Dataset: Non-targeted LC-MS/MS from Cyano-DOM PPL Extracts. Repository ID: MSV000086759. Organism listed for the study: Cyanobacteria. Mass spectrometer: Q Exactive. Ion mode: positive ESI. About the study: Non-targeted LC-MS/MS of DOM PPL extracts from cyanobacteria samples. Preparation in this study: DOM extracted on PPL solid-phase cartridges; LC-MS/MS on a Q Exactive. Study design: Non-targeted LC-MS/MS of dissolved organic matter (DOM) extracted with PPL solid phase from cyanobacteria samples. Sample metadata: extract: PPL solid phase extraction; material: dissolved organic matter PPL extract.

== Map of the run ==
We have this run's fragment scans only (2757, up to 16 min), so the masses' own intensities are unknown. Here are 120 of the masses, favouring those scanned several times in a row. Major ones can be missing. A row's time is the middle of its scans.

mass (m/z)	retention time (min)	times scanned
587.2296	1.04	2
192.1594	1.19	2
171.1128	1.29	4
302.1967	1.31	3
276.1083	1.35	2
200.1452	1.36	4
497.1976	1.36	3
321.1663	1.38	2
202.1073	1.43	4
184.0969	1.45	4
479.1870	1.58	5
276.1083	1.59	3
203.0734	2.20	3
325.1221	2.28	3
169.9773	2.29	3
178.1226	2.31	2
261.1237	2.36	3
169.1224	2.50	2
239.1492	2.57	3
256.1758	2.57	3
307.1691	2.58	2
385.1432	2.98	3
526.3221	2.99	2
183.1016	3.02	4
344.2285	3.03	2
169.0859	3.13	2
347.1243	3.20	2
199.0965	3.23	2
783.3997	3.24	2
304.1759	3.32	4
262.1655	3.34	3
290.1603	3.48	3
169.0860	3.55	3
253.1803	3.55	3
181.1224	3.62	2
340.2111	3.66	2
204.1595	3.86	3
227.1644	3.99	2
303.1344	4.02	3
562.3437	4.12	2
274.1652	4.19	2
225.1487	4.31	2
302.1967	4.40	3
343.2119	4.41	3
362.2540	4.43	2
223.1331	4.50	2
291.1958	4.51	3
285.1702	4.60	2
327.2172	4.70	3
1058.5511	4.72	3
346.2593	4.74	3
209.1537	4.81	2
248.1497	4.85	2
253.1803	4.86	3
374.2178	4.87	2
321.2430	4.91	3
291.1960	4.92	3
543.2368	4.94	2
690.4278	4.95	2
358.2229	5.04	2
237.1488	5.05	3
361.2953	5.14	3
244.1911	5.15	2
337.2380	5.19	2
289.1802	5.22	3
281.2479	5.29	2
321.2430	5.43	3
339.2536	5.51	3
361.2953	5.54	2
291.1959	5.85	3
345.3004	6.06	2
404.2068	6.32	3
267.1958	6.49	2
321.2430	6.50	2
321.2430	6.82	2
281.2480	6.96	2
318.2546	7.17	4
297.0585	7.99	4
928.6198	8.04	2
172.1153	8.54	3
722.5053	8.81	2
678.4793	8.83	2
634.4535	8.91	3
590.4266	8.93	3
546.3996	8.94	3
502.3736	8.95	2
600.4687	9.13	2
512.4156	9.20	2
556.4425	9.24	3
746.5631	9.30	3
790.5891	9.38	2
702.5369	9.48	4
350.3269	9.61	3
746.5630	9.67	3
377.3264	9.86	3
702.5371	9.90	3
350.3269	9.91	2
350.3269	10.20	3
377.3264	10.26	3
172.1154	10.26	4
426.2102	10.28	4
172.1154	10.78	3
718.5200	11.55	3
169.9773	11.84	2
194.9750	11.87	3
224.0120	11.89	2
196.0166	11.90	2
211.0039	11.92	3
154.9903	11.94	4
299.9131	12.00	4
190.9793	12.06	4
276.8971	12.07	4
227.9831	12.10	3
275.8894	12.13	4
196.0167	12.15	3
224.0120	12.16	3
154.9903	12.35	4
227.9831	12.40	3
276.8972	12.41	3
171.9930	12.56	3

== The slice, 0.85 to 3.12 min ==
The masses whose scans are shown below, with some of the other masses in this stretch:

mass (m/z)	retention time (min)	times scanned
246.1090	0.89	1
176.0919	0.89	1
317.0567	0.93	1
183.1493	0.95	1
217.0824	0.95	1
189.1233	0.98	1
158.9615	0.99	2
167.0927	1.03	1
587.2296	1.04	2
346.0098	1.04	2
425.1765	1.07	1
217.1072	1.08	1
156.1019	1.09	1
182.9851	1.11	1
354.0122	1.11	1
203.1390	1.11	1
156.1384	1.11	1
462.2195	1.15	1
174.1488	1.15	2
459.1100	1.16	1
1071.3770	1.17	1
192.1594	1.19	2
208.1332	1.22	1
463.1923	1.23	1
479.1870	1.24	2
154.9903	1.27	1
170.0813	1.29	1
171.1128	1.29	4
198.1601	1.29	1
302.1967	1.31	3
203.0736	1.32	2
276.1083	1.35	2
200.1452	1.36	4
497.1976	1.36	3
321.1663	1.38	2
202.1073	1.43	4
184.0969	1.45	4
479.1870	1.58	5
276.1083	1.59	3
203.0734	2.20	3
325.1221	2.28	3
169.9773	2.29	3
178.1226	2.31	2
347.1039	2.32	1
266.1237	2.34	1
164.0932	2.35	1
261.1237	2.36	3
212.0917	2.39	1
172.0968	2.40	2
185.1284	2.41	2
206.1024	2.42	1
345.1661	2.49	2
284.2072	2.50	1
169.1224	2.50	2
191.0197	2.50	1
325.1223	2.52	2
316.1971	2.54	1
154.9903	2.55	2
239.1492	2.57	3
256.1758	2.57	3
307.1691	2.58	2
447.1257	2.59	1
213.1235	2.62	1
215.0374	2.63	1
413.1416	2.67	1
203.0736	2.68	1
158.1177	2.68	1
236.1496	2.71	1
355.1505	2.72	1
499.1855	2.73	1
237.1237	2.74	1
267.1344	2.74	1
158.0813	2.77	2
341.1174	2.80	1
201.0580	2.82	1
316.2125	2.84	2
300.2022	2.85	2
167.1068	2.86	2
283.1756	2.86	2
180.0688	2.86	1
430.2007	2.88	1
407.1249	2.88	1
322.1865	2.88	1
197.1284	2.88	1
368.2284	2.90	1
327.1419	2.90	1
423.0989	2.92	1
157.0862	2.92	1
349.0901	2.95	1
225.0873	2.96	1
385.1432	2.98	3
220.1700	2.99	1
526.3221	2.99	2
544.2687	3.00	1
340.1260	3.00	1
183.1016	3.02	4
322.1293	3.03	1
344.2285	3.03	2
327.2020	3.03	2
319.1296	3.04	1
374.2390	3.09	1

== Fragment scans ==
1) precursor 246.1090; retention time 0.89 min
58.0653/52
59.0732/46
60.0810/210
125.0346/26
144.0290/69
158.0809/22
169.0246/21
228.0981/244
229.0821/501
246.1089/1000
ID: Composition C9H16N3O5+; not identified further. Estimated probability 1.00.
Assigned peaks:
- 58.0653 C3H8N+
- 60.0810 C3H10N+
- 125.0346 C5H5N2O2+
- 144.0290 C5H6NO4+
- 158.0809 C7H12NO3+ (loss of C2H4N2O2)
- 169.0246 C6H5N2O4+
- 228.0981 C9H14N3O4+ (loss of H2O)
- 229.0821 C9H13N2O5+ (loss of NH3)
- 246.1089 C9H16N3O5+ precursor

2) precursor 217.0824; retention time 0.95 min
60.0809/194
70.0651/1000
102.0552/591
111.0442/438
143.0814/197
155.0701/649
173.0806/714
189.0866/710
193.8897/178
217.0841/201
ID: C8H13N2O5+; most likely C8H12N2O5 as [M+H]+. No structure assigned. Estimated probability 0.82. Likely class: Carboxylic acids and derivatives.
Assigned peaks:
- 60.0809 C3H10N+
- 70.0651 C4H8N+
- 102.0552 C4H8NO2+
- 111.0442 C6H7O2+
- 143.0814 C6H11N2O2+ (loss of C2H2O3)
- 189.0866 C7H13N2O4+ (loss of CO)
- 217.0841 C8H13N2O5+ precursor

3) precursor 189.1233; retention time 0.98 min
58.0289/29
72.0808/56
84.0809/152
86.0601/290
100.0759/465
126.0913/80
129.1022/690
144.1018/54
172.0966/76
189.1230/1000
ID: C8H17N2O3+; most likely C8H16N2O3 as [M+H]+. No structure assigned. Estimated probability 0.94.
Assigned peaks:
- 58.0289 C2H4NO+
- 72.0808 C4H10N+
- 84.0809 C5H10N+
- 86.0601 C4H8NO+
- 100.0759 C5H10NO+ (loss of C3H7NO2)
- 126.0913 C7H12NO+ (loss of CH5NO2)
- 129.1022 C6H13N2O+ (loss of C2H4O2)
- 144.1018 C7H14NO2+ (loss of CH3NO)
- 172.0966 C8H14NO3+ (loss of NH3)
- 189.1230 C8H17N2O3+ precursor
Candidates for C8H16N2O3 [M+H]+, with the chance of each:
- N-alpha-acetyllysine, CC(=O)NC(CCCCN)C(=O)O, p=0.19
- not listed, p=0.81

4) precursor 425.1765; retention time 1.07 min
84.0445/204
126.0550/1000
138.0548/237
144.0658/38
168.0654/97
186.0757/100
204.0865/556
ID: Tentatively NAGOS-2, CC(=O)NC1C(O)OC(CO)C(OC2OC(CO)C(O)C(O)C2NC(C)=O)C1O or a related isomer (C16H28N2O11, [M+H]+). Estimated probability 0.53. Likely class: Organooxygen compounds.
Assigned peaks:
- 84.0445 C4H6NO+
- 126.0550 C6H8NO2+
- 138.0548 C7H8NO2+
- 168.0654 C8H10NO3+
- 186.0757 C8H12NO4+
- 204.0865 C8H14NO5+
Candidates for C16H28N2O11 [M+H]+, with the chance of each:
- NAGOS-2, CC(=O)NC1C(O)OC(CO)C(OC2OC(CO)C(O)C(O)C2NC(C)=O)C1O, p=0.35
- GlcpNAc-(1->3)-GalpNAc, CC(=O)NC1C(OC2C(O)C(CO)OC(O)C2NC(C)=O)OC(CO)C(O)C1O, p=0.20
- CC(=O)NC1C(O)OC(COC2OC(CO)C(O)C(O)C2NC(C)=O)C(O)C1O, p=0.05
- alpha-GalpNAc-(1->3)-GalfNAc, CC(=O)NC1C(OC2C(NC(C)=O)C(O)OC2C(O)CO)OC(CO)C(O)C1O, p=0.04
- not listed, p=0.36

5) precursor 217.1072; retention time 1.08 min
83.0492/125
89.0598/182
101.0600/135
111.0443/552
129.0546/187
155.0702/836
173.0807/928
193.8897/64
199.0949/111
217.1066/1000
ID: Tentatively Lactone G (AA-DEG), O=C1CCCCC(=O)OCCOCCO1 or a related isomer (C10H16O5, [M+H]+). Estimated probability 0.62.
Assigned peaks:
- 83.0492 C5H7O+
- 89.0598 C4H9O2+
- 101.0600 C5H9O2+
- 111.0443 C6H7O2+
- 129.0546 C6H9O3+ (loss of C4H8O2)
- 155.0702 C8H11O3+ (loss of C2H6O2)
- 173.0807 C8H13O4+ (loss of C2H4O)
- 217.1066 C10H17O5+ precursor
Candidates for C10H16O5 [M+H]+, with the chance of each:
- Lactone G (AA-DEG), O=C1CCCCC(=O)OCCOCCO1, p=0.31
- not listed, p=0.69

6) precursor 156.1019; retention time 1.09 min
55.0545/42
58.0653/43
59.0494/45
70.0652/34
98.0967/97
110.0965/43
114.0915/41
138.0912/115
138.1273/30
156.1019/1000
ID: C8H14NO2+; most likely C8H13NO2 as [M+H]+. No structure assigned. Estimated probability 0.72.
Assigned peaks:
- 55.0545 C4H7+
- 58.0653 C3H8N+ (loss of C5H6O2)
- 59.0494 C3H7O+ (loss of C5H7NO)
- 70.0652 C4H8N+ (loss of C4H6O2)
- 98.0967 C6H12N+ (loss of C2H2O2)
- 110.0965 C7H12N+ (loss of CH2O2)
- 114.0915 C6H12NO+ (loss of C2H2O)
- 138.0912 C8H12NO+ (loss of H2O)
- 156.1019 C8H14NO2+ precursor

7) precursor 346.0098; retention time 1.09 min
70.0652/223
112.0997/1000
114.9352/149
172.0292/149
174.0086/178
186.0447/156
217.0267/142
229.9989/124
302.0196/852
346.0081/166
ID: Probably not a sample metabolite as such: iron adduct ion, FeC10H14N2O8+. Estimated probability 0.72.

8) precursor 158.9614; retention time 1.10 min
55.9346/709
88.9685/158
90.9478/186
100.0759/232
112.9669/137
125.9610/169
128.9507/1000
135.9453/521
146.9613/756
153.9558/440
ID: Likely salt cluster ion. Estimated probability 0.80.

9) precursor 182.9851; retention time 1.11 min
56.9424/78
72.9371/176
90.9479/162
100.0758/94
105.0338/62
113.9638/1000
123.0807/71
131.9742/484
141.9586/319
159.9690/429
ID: Likely inorganic or metal-containing ion. Estimated probability 0.80.

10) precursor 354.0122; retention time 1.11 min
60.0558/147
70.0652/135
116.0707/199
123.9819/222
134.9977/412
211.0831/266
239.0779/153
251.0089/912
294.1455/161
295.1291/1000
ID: By mass alone: 116.0707 C5H10NO2+, 70.0652 C4H8N+.

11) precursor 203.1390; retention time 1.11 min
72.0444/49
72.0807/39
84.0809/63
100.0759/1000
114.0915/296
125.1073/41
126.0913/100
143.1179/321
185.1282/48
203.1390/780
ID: Composition C9H19N2O3+; not identified further. Estimated probability 0.92.
Assigned peaks:
- 72.0444 C3H6NO+
- 84.0809 C5H10N+
- 100.0759 C5H10NO+
- 114.0915 C6H12NO+ (loss of C3H7NO2)
- 125.1073 C7H13N2+ (loss of C2H6O3)
- 126.0913 C7H12NO+ (loss of C2H7NO2)
- 143.1179 C7H15N2O+ (loss of C2H4O2)
- 185.1282 C9H17N2O2+ (loss of H2O)
- 203.1390 C9H19N2O3+ precursor

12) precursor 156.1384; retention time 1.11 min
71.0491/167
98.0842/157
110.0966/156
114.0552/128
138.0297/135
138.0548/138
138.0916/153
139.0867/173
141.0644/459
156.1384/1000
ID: Tentative composition C9H18NO+. Possibly formed in the source.

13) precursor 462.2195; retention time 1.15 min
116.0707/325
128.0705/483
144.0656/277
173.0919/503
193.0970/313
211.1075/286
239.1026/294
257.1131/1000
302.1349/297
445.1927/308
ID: Tentative composition C18H32N5O9+. Estimated probability 0.56.
Assigned peaks:
- 116.0707 C5H10NO2+
- 128.0705 C6H10NO2+
- 144.0656 C6H10NO3+
- 173.0919 C7H13N2O3+
- 193.0970 C10H13N2O2+
- 211.1075 C10H15N2O3+
- 239.1026 C11H15N2O4+
- 257.1131 C11H17N2O5+
- 302.1349 C12H20N3O6+
- 445.1927 C18H29N4O9+ (loss of NH3)
Candidates for C18H31N5O9 [M+H]+, with the chance of each:
- CC(O)C(=O)NC(C)C(=O)NC(CCC(=O)NC(CCCC(N)C(=O)O)C(=O)O)C(N)=O (in silico), p=0.11
- not listed, p=0.89

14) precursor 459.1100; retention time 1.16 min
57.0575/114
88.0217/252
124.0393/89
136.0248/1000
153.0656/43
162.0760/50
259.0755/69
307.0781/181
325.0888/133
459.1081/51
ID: Formula candidates: C15H27N2O10S2+, score 0.35.

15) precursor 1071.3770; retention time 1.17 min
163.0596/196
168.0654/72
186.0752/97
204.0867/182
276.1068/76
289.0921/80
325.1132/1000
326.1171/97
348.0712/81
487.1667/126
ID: Tentative composition C40H67N2O31+. Estimated probability 0.65.
Assigned peaks:
- 163.0596 C6H11O5+
- 168.0654 C8H10NO3+
- 186.0752 C8H12NO4+
- 204.0867 C8H14NO5+
- 276.1068 C11H18NO7+
- 289.0921 C12H17O8+
- 325.1132 C12H21O10+
- 348.0712 C16H14NO8+
Candidates for C40H66N2O31 [M+H]+, with the chance of each:
- CC(=O)NC1C(OCC2OC(O)C(NC(C)=O)C(OC3OC(CO)C(O)C(OC4OC(CO)C(O)C(OC5OC(C(=O)O)C(O)C(O)C5O)C4O)C3OC3OC(C)C(O)C(O)C3O)C2O)OC(CO)C(O)C1O, p=0.10
- not listed, p=0.90

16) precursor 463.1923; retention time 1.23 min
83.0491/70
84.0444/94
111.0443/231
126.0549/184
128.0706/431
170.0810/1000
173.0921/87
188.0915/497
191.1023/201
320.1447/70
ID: Tentative composition C19H31N2O11+. Estimated probability 0.89.
Assigned peaks:
- 83.0491 C5H7O+
- 84.0444 C4H6NO+
- 111.0443 C6H7O2+
- 126.0549 C6H8NO2+
- 128.0706 C6H10NO2+
- 170.0810 C8H12NO3+
- 173.0921 C7H13N2O3+
- 188.0915 C8H14NO4+
- 191.1023 C7H15N2O4+

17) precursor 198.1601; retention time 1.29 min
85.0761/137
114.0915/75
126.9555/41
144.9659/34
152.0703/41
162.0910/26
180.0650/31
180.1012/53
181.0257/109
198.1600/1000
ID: Tentative composition C10H20N3O+. This spectrum alone may not be enough to confirm it.

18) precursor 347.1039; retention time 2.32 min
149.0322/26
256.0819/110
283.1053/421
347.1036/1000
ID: C15H20N2NaO4S+; most likely C15H20N2O4S as [M+Na]+. No structure assigned. Estimated probability 0.99. Likely class: Carboxylic acids and derivatives.
Assigned peaks:
- 149.0322 C5H6N2NaO2+
- 256.0819 C12H13N2NaO3+•
- 283.1053 C14H16N2NaO3+ (loss of CH4OS)
- 347.1036 C15H20N2NaO4S+ precursor

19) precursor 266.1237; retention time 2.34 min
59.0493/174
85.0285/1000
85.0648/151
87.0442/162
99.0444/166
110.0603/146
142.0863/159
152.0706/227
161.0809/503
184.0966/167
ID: Composition C10H20NO7+; not identified further. Estimated probability 0.96.
Assigned peaks:
- 59.0493 C3H7O+
- 85.0285 C4H5O2+
- 85.0648 C5H9O+
- 87.0442 C4H7O2+
- 99.0444 C5H7O2+
- 152.0706 C8H10NO2+
- 161.0809 C7H13O4+
- 184.0966 C9H14NO3+

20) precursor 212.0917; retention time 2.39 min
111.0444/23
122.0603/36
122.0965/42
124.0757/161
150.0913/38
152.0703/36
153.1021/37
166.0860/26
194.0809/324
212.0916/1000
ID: C10H14NO4+; most likely C10H13NO4 as [M+H]+. No structure assigned. Estimated probability 0.84.
Assigned peaks:
- 111.0444 C6H7O2+
- 122.0603 C7H8NO+ (loss of C3H6O3)
- 122.0965 C8H12N+ (loss of C2H2O4)
- 124.0757 C7H10NO+ (loss of C3H4O3)
- 150.0913 C9H12NO+ (loss of CH2O3)
- 152.0703 C8H10NO2+ (loss of C2H4O2)
- 166.0860 C9H12NO2+ (loss of CH2O2)
- 194.0809 C10H12NO3+ (loss of H2O)
- 212.0916 C10H14NO4+ precursor

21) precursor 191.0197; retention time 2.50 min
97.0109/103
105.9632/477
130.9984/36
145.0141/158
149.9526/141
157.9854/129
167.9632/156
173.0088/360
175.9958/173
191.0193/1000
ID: Mass differences fit H2O to 173.0088, CH2O2 to 145.0141. By mass alone: 173.0088 C6H5O6+, 145.0141 C5H5O5+.

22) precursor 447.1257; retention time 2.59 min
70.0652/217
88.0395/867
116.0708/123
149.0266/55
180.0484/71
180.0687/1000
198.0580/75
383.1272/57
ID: Formula candidates: C18H27N2O7S2+, score 0.19. By mass alone: 116.0708 C5H10NO2+, 88.0395 C3H6NO2+, 70.0652 C4H8N+.

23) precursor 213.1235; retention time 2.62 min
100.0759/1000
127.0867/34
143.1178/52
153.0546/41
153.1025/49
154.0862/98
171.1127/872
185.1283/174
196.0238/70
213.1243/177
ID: C10H17N2O3+; most likely C10H16N2O3 as [M+H]+. No structure assigned. Estimated probability 0.82.
Assigned peaks:
- 100.0759 C5H10NO+
- 143.1178 C7H15N2O+ (loss of C3H2O2)
- 153.0546 C8H9O3+ (loss of C2H8N2)
- 153.1025 C8H13N2O+ (loss of C2H4O2)
- 154.0862 C8H12NO2+ (loss of C2H5NO)
- 171.1127 C8H15N2O2+ (loss of C2H2O)
- 185.1283 C9H17N2O2+ (loss of CO)
- 213.1243 C10H17N2O3+ precursor

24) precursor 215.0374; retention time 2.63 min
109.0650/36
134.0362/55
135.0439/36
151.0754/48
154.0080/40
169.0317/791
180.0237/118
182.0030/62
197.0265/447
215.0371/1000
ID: C9H11O4S+; most likely C9H10O4S as [M+H]+. No structure assigned. Estimated probability 0.90.
Assigned peaks:
- 109.0650 C7H9O+
- 135.0439 C8H7O2+ (loss of CH4O2S)
- 151.0754 C9H11O2+ (loss of O2S)
- 169.0317 C8H9O2S+ (loss of CH2O2)
- 180.0237 C9H8O2S+•
- 197.0265 C9H9O3S+ (loss of H2O)
- 215.0371 C9H11O4S+ precursor

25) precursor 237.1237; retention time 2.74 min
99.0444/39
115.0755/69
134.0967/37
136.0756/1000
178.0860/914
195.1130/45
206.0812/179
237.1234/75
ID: Likely 2-acetamido-3-(4-hydroxyphenyl)-N-methylpropanamide, CNC(=O)C(Cc1ccc(O)cc1)NC(C)=O (C12H16N2O3, [M+H]+). Estimated probability 0.81.
Assigned peaks:
- 115.0755 C6H11O2+
- 136.0756 C8H10NO+ tyrosine immonium
- 178.0860 C10H12NO2+ (loss of C2H5NO)
- 195.1130 C10H15N2O2+ (loss of C2H2O)
- 206.0812 C11H12NO3+ (loss of CH5N)
- 237.1234 C12H17N2O3+ precursor
Candidates for C12H16N2O3 [M+H]+, with the chance of each:
- 2-acetamido-3-(4-hydroxyphenyl)-N-methylpropanamide, CNC(=O)C(Cc1ccc(O)cc1)NC(C)=O, p=0.81
- not listed, p=0.19

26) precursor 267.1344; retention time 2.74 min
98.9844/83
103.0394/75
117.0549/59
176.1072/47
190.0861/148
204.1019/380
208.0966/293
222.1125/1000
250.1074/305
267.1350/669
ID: Composition C13H19N2O4+; not identified further. Estimated probability 0.93.
Assigned peaks:
- 103.0394 C4H7O3+
- 117.0549 C5H9O3+
- 176.1072 C11H14NO+ (loss of C2H5NO3)
- 190.0861 C11H12NO2+ (loss of C2H7NO2)
- 204.1019 C12H14NO2+ (loss of CH5NO2)
- 208.0966 C11H14NO3+ (loss of C2H5NO)
- 222.1125 C12H16NO3+ (loss of CH3NO)
- 250.1074 C13H16NO4+ (loss of NH3)
- 267.1350 C13H19N2O4+ precursor

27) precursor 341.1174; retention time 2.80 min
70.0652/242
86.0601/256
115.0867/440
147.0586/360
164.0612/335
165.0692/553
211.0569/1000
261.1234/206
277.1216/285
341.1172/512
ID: Tentative composition C15H21N2O5S+. Estimated probability 0.69.
Assigned peaks:
- 70.0652 C4H8N+
- 86.0601 C4H8NO+
- 115.0867 C5H11N2O+
- 147.0586 C5H11N2OS+
- 211.0569 C14H11S+
- 261.1234 C14H17N2O3+ (loss of CH4O2S)
- 341.1172 C15H21N2O5S+ precursor

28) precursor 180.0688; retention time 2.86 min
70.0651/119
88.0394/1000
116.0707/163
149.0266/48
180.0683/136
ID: Likely 2-(methylamino)-4-methylsulfinylbutanoic acid, CNC(CC[S+](C)[O-])C(=O)O (C6H13NO3S, [M+H]+). Estimated probability 0.74.
Assigned peaks:
- 70.0651 C4H8N+
- 88.0394 C3H6NO2+ (loss of C3H8OS)
- 116.0707 C5H10NO2+ (*CCC(NC)C(=O)O)
- 149.0266 C5H9O3S+ (loss of CH5N)
- 180.0683 C6H14NO3S+ precursor
Candidates for C6H13NO3S [M+H]+, with the chance of each:
- 2-(methylamino)-4-methylsulfinylbutanoic acid, CNC(CC[S+](C)[O-])C(=O)O, p=0.74
- not listed, p=0.26

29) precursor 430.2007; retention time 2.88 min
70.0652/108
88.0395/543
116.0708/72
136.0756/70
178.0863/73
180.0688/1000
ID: Formula candidates: C19H32N3O6S+, score 0.25. By mass alone: 116.0708 C5H10NO2+, 88.0395 C3H6NO2+, 70.0652 C4H8N+.

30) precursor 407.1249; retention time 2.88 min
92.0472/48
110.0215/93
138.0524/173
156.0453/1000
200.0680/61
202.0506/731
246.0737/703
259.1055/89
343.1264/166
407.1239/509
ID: C17H24N2NaO6S+; most likely C17H24N2O6S as [M+Na]+. No structure assigned. Estimated probability 0.90. Likely class: Carboxylic acids and derivatives. This ion alone may not settle the call.
Assigned peaks:
- 92.0472 C4H7NNa+
- 110.0215 C3H5NNaO2+
- 138.0524 C5H9NNaO2+
- 200.0680 C10H11NNaO2+
- 246.0737 C11H13NNaO4+
- 259.1055 C12H16N2NaO3+
- 343.1264 C16H20N2NaO5+ (loss of CH4OS)
- 407.1239 C17H24N2NaO6S+ precursor

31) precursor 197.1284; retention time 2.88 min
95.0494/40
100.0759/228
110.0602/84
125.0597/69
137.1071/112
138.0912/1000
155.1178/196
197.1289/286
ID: C10H17N2O2+; most likely C10H16N2O2 as [M+H]+. No structure assigned. Estimated probability 0.78.
Assigned peaks:
- 95.0494 C6H7O+
- 100.0759 C5H10NO+ (loss of C5H7NO)
- 110.0602 C6H8NO+ (loss of C4H9NO)
- 125.0597 C7H9O2+ (loss of C3H8N2)
- 137.1071 C8H13N2+ (loss of C2H4O2)
- 138.0912 C8H12NO+ (loss of C2H5NO)
- 155.1178 C8H15N2O+ (loss of C2H2O)
- 197.1289 C10H17N2O2+ precursor
Candidates for C10H16N2O2 [M+H]+, with the chance of each:
- C#CCCC(=O)NCCCNC(C)=O (in silico), p=0.16
- not listed, p=0.84

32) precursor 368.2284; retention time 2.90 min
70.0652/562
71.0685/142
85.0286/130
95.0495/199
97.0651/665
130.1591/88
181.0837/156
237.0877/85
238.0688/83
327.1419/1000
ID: By mass alone: 130.1591 C8H20N+, 97.0651 C6H9O+, 95.0495 C6H7O+, 85.0286 C4H5O2+, 70.0652 C4H8N+.

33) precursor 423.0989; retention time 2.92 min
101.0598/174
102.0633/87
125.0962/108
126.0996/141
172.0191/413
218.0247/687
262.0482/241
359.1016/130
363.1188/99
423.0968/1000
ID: Appears at about the same time as scan 30, and the two masses fit one molecule, C17H24N2O6S, as [M+Na]+ there and [M+K]+ here. The ion is then C17H24KN2O6S+.
Assigned peaks:
- 101.0598 C5H9O2+
- 125.0962 C8H13O+
- 262.0482 C11H13KNO4+
- 359.1016 C16H20KN2O5+ (loss of CH4OS)
- 363.1188 C17H24KO6+ (loss of N2S)
- 423.0968 C17H24KN2O6S+ precursor

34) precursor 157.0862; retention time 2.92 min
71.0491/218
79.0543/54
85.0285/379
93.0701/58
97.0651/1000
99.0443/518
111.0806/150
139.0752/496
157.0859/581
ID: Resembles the [M+H-H2O]+ spectrum of Monomethyl glutaric acid (COC(=O)CCCC(=O)O, m/z 129.0546); the precursor differs by +C2H4. Ion formula C8H13O3+. The link is tentative.
Assigned peaks:
- 71.0491 C4H7O+ (loss of C4H6O2)
- 85.0285 C4H5O2+ (loss of C4H8O)
- 93.0701 C7H9+ (loss of CH2O2 + H2O)
- 97.0651 C6H9O+ (loss of C2H4O2)
- 99.0443 C5H7O2+ (loss of C3H6O)
- 111.0806 C7H11O+ (loss of CH2O2)
- 139.0752 C8H11O2+ (loss of H2O)
- 157.0859 C8H13O3+ precursor

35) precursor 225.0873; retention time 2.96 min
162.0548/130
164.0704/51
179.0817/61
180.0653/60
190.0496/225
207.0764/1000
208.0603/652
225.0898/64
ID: Composition C10H13N2O4+; not identified further. Estimated probability 1.00.
Assigned peaks:
- 162.0548 C9H8NO2+ (loss of CH5NO2)
- 164.0704 C9H10NO2+ (loss of CH3NO2)
- 179.0817 C9H11N2O2+ (loss of CH2O2)
- 180.0653 C9H10NO3+ (loss of CH3NO)
- 190.0496 C10H8NO3+ (loss of H2O + NH3)
- 207.0764 C10H11N2O3+ (loss of H2O)
- 208.0603 C10H10NO4+ (loss of NH3)

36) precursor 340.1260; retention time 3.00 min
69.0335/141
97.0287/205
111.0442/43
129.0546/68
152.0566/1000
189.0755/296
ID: C13H18N5O6+; most likely C13H17N5O6 as [M+H]+. No structure assigned. Estimated probability 0.99.
Assigned peaks:
- 69.0335 C4H5O+
- 97.0287 C5H5O2+
- 111.0442 C6H7O2+
- 129.0546 C6H9O3+
- 152.0566 C5H6N5O+
- 189.0755 C8H13O5+

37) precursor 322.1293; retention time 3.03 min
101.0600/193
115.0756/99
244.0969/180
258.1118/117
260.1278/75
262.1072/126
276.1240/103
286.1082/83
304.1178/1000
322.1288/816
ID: C16H20NO6+; most likely C16H19NO6 as [M+H]+. No structure assigned. Estimated probability 0.80.
Assigned peaks:
- 101.0600 C5H9O2+
- 115.0756 C6H11O2+
- 244.0969 C14H14NO3+ (loss of C2H6O3)
- 258.1118 C15H16NO3+ (loss of CH2O2 + H2O)
- 260.1278 C15H18NO3+ (loss of CH2O3)
- 262.1072 C14H16NO4+ (loss of C2H4O2)
- 276.1240 C15H18NO4+ (loss of CH2O2)
- 286.1082 C16H16NO4+ (loss of 2 H2O)
- 304.1178 C16H18NO5+ (loss of H2O)
- 322.1288 C16H20NO6+ precursor

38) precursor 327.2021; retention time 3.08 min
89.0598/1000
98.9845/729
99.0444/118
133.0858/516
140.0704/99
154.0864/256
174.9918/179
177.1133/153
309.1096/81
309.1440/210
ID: heptaethylene glycol, OCCOCCOCCOCCOCCOCCOCCO; C14H30O8, [M+H]+. No standard was run. Estimated probability 0.98. Likely class: Organooxygen compounds.
Assigned peaks:
- 89.0598 C4H9O2+ (*CCOCCO)
- 99.0444 C5H7O2+
- 133.0858 C6H13O3+ (*CCOCCOCCO)
Candidates for C14H30O8 [M+H]+, with the chance of each:
- heptaethylene glycol, OCCOCCOCCOCCOCCOCCOCCO, p=0.98
- not listed, p=0.02

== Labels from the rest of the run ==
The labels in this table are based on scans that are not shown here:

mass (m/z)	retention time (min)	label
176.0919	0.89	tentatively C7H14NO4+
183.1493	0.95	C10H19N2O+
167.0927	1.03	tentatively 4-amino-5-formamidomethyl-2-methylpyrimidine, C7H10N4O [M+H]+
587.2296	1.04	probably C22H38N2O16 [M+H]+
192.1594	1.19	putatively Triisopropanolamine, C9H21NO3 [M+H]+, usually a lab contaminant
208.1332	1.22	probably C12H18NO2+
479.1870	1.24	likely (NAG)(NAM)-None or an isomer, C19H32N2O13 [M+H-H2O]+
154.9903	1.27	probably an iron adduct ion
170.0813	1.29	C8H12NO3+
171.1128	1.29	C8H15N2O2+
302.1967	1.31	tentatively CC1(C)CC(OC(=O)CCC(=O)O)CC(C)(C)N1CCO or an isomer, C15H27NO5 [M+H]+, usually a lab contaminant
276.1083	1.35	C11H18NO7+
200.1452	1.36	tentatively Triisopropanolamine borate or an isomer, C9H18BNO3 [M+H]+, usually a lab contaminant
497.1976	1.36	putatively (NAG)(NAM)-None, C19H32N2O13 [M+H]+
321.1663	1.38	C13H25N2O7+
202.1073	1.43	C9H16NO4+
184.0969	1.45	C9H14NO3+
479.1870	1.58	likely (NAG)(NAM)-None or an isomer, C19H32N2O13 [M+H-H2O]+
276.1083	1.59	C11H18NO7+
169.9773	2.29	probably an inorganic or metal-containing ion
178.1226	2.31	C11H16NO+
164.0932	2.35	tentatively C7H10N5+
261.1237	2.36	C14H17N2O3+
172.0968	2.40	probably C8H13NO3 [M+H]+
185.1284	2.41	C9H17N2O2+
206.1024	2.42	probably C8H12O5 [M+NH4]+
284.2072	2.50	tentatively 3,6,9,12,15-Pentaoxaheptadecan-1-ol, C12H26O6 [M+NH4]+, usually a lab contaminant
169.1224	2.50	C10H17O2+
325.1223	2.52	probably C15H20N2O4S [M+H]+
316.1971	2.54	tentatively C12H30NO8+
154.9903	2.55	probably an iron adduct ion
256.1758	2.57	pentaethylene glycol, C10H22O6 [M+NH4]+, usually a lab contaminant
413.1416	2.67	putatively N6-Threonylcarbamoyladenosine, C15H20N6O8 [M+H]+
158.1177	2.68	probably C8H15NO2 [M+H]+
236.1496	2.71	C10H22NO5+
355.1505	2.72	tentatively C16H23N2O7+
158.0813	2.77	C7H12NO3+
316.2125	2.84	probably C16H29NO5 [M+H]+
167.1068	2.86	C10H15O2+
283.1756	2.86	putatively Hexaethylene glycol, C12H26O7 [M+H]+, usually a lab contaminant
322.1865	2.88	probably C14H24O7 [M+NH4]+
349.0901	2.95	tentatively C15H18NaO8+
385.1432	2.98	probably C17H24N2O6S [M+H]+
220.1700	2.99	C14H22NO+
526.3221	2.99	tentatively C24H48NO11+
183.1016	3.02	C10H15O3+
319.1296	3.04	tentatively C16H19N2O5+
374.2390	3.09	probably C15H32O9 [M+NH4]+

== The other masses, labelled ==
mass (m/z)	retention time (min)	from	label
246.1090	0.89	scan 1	C9H16N3O5+
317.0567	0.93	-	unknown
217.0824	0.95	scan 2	probably C8H12N2O5 [M+H]+
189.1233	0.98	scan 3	probably C8H16N2O3 [M+H]+
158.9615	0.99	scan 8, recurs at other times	probably a salt cluster ion (perhaps background, or a peak's tail)
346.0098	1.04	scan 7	probably an iron adduct ion
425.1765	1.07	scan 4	tentatively NAGOS-2 or an isomer, C16H28N2O11 [M+H]+
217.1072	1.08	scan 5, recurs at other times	tentatively Lactone G (AA-DEG) or an isomer, C10H16O5 [M+H]+, usually a lab contaminant (perhaps background, or a peak's tail)
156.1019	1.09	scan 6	probably C8H13NO2 [M+H]+
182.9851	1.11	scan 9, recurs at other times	probably an inorganic or metal-containing ion (perhaps background, or a peak's tail)
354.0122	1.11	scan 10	unknown
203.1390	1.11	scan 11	C9H19N2O3+
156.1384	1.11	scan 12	tentatively C9H18NO+
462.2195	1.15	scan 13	tentatively C18H32N5O9+
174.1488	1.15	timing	probably [M+H-H2O]+ of the molecule that gives 192.1594 (putatively Triisopropanolamine), usually a lab contaminant
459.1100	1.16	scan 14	unknown
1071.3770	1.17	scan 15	tentatively C40H67N2O31+
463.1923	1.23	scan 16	tentatively C19H31N2O11+
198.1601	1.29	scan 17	tentatively C10H20N3O+
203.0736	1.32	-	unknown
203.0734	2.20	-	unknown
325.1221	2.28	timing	probably [M+H]+ of the molecule that gives 347.1039 (C15H20N2O4S)
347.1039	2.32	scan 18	probably C15H20N2O4S [M+Na]+
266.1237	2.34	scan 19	C10H20NO7+
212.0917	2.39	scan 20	probably C10H13NO4 [M+H]+
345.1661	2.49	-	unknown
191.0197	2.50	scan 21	unknown
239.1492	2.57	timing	probably [M+H]+ of the molecule that gives 256.1758 (pentaethylene glycol), usually a lab contaminant
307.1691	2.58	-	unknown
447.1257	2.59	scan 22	unknown
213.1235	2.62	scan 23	probably C10H16N2O3 [M+H]+
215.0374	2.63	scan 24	probably C9H10O4S [M+H]+
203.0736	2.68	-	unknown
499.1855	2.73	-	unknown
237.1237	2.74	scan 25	likely 2-acetamido-3-(4-hydroxyphenyl)-N-methylpropanamide, C12H16N2O3 [M+H]+
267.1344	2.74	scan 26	C13H19N2O4+
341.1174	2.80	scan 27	tentatively C15H21N2O5S+
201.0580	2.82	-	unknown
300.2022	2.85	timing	probably [M+NH4]+ of the molecule that gives 283.1756 (putatively Hexaethylene glycol), usually a lab contaminant
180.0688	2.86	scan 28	likely 2-(methylamino)-4-methylsulfinylbutanoic acid, C6H13NO3S [M+H]+
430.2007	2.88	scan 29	unknown
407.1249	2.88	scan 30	probably C17H24N2O6S [M+Na]+
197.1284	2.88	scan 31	probably C10H16N2O2 [M+H]+
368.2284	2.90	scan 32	unknown
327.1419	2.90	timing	probably [M+Na]+ of the molecule that gives 322.1865 (C14H24O7)
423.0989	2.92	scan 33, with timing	probably [M+K]+ of the molecule that gives 407.1249 (C17H24N2O6S)
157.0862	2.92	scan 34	C8H13O3+
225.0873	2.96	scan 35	C10H13N2O4+
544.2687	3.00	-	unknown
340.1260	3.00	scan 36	probably C13H17N5O6 [M+H]+
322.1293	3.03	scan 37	probably C16H19NO6 [M+H]+
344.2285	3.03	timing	probably [M+NH4]+ of the molecule that gives 327.2020 (heptaethylene glycol), usually a lab contaminant
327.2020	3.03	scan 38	heptaethylene glycol, C14H30O8 [M+H]+, usually a lab contaminant

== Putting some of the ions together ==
- At 1.19 min, 2 masses probably come from one molecule, putatively Triisopropanolamine (C9H21NO3), usually a lab contaminant: 192.1594 [M+H]+ and 174.1488 [M+H-H2O]+.
- At 2.32 min, 2 masses probably come from one molecule, C15H20N2O4S: 347.1039 [M+Na]+ and 325.1221 [M+H]+.
- At 2.57 min, 2 masses probably come from one molecule, pentaethylene glycol (C10H22O6), usually a lab contaminant: 256.1758 [M+NH4]+ and 239.1492 [M+H]+.
- At 2.86 min, 2 masses probably come from one molecule, putatively Hexaethylene glycol (C12H26O7), usually a lab contaminant: 283.1756 [M+H]+ and 300.2022 [M+NH4]+.
- At 2.88 min, 2 masses probably come from one molecule, C17H24N2O6S: 407.1249 [M+Na]+ and 423.0989 [M+K]+.
- At 2.88 min, 2 masses probably come from one molecule, C14H24O7: 322.1865 [M+NH4]+ and 327.1419 [M+Na]+.
- At 3.03 min, 2 masses probably come from one molecule, heptaethylene glycol (C14H30O8), usually a lab contaminant: 327.2020 [M+H]+ and 344.2285 [M+NH4]+.